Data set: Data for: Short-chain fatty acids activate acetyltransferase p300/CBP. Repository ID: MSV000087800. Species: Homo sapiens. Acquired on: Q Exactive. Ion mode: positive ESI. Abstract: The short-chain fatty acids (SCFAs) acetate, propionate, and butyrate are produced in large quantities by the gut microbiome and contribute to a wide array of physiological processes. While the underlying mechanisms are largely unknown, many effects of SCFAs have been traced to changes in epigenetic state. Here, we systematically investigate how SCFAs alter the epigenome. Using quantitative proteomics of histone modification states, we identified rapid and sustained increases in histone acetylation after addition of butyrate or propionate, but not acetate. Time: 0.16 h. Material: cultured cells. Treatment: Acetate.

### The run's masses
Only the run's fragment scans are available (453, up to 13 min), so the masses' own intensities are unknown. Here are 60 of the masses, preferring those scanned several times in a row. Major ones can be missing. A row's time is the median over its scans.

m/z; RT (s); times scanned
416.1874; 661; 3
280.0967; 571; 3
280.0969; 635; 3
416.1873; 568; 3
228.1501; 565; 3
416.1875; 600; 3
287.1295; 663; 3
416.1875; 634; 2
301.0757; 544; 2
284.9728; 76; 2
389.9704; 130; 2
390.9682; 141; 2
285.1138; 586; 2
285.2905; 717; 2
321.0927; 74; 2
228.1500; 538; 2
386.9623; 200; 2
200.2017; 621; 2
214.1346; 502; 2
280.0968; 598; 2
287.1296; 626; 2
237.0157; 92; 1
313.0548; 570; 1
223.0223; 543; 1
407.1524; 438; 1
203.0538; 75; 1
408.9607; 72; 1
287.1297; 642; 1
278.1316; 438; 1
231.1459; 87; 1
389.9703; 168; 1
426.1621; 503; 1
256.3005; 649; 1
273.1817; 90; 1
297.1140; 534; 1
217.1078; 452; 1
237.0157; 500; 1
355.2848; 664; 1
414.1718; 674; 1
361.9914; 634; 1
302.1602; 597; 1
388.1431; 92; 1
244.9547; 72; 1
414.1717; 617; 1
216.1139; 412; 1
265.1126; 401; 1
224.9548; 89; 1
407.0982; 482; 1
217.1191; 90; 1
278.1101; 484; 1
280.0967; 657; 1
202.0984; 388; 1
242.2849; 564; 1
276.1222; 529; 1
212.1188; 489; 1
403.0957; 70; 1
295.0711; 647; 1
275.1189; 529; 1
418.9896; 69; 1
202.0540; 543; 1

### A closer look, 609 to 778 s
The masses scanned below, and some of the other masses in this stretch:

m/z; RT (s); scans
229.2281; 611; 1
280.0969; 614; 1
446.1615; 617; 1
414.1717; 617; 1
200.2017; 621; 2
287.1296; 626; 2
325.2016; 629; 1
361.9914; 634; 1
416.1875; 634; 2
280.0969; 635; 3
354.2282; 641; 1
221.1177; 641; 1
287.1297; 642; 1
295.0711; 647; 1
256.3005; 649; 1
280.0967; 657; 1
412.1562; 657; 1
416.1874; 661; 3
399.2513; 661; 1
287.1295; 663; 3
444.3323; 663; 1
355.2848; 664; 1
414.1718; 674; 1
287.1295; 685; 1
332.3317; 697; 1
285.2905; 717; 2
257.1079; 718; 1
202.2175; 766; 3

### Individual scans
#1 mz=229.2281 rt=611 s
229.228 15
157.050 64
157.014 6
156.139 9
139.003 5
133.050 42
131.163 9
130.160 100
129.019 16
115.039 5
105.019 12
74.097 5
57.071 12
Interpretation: Peaks explained: 156.139 C9H18NO+, 130.160 C8H20N+, 74.097 C4H12N+, 57.071 C4H9+. C13H29N2O+; most likely C13H28N2O as [M+H]+. No structure assigned. Much of the strong signal is not assigned to this ion.

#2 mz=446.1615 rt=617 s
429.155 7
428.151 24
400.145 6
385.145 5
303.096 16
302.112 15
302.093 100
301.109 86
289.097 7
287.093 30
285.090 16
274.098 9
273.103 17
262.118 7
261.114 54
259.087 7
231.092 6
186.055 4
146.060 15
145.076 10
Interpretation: Mass differences fit H2O to 428.151. Small ions: 145.076 C9H9N2+. Ranked ion formulas (unconfirmed): C19H24N7O4S+, score 0.08. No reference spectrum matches.

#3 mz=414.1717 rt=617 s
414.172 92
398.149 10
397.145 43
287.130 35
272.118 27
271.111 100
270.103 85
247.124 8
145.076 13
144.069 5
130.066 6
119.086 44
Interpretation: Mass differences fit NH3 to 397.145. Small ions: 145.076 C9H9N2+, 130.066 C9H8N+, 119.086 C9H11+. Formula: undetermined. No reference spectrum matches.

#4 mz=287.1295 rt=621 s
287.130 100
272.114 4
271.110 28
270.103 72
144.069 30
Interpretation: Mass differences fit NH3 to 270.103. Ion formula probably C18H15N4+. (p = 0.67).
Ranked candidates for C18H14N4 [M+H]+:
Nc1ccc(-c2ccc(N)c3cccnc23)c2ncccc12 (in silico) (11%)
other (89%)

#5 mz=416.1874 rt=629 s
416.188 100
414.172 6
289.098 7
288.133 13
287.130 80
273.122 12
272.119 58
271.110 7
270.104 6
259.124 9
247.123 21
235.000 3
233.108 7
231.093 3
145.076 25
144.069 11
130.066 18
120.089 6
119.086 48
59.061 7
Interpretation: Small ions: 145.076 C9H9N2+, 130.066 C9H8N+, 119.086 C9H11+. Possible markers: 130.066 (indole methylene). Formula: undetermined. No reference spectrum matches.

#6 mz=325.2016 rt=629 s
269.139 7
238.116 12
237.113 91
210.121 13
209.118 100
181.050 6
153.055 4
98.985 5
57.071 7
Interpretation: Fragments: 269.139 C14H21O5+, 237.113 C13H17O4+, 209.118 C12H17O3+, 181.050 C9H9O4+, 153.055 C8H9O3+, 57.071 C4H9+. C18H29O5+; most likely C18H28O5 as [M+H]+. No structure assigned. (p = 0.82)

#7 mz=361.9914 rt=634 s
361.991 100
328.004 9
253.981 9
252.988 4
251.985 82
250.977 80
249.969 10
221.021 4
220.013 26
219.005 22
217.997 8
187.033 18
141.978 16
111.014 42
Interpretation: Mass differences fit H2S to 328.004. Ranked ion formulas (unconfirmed): C14H8N3O5S2+, score 0.11. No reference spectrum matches.

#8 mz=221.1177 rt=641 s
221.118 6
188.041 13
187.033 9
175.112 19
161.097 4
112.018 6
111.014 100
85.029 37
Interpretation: Mass differences fit CH2O2 to 175.112. Fragment formulas: 175.112 C12H15O+, 161.097 C11H13O+, 85.029 C4H5O2+. C13H17O3+; most likely C13H16O3 as [M+H]+. No structure assigned.

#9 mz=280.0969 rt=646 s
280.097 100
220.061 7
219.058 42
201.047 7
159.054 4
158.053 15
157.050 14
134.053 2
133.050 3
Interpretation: Ion formula probably C18H16OP+. The selected precursor is its M+1 isotope peak.

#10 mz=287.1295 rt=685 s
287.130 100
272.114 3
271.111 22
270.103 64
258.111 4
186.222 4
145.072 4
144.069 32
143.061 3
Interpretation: Mass differences fit NH3 to 270.103. Fragment formulas: 270.103 C18H12N3+, 143.061 C9H7N2+. Ion formula probably C18H15N4+. (p = 0.67)

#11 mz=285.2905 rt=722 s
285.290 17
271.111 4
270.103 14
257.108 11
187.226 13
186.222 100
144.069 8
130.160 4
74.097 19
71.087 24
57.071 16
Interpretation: Ion formula probably C17H37N2O+. (p = 0.69). Likely class: Carboxylic acids and derivatives.
Ranked candidates for C17H36N2O [M+H]+:
CCCCCCCCN(CCCC)C(=O)NCCCC (in silico) (14%)
other (86%)

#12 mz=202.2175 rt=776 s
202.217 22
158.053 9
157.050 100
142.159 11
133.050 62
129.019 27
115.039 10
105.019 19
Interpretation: Ion formula probably C12H28NO+. The call may need more than this one scan. Much of the strong signal is not assigned to this ion.

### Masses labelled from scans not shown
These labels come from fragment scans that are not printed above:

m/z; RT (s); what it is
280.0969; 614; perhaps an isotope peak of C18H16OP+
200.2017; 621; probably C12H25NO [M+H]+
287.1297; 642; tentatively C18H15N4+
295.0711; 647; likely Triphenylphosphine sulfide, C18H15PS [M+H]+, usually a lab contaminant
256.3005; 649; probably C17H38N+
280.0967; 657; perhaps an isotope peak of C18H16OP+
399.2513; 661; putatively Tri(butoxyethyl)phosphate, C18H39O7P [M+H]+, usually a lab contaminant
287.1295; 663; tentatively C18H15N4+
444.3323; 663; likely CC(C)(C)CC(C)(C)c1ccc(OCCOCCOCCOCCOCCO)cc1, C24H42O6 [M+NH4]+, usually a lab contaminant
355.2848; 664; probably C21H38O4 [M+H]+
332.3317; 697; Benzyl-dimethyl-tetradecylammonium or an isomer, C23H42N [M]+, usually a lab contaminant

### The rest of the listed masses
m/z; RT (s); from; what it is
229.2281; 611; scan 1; probably C13H28N2O [M+H]+ (the spectrum may be mixed)
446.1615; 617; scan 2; not assigned
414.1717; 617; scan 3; not assigned
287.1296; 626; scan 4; tentatively C18H15N4+
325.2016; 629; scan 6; probably C18H28O5 [M+H]+
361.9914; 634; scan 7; not assigned
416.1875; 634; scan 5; not assigned
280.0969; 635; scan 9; perhaps an isotope peak of C18H16OP+
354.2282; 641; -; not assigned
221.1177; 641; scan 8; probably C13H16O3 [M+H]+
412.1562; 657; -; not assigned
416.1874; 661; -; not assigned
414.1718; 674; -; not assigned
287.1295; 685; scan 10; tentatively C18H15N4+
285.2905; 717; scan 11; tentatively C17H37N2O+
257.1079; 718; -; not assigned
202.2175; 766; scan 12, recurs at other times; tentatively C12H28NO+ (the spectrum may be mixed) (perhaps background, or a peak's tail)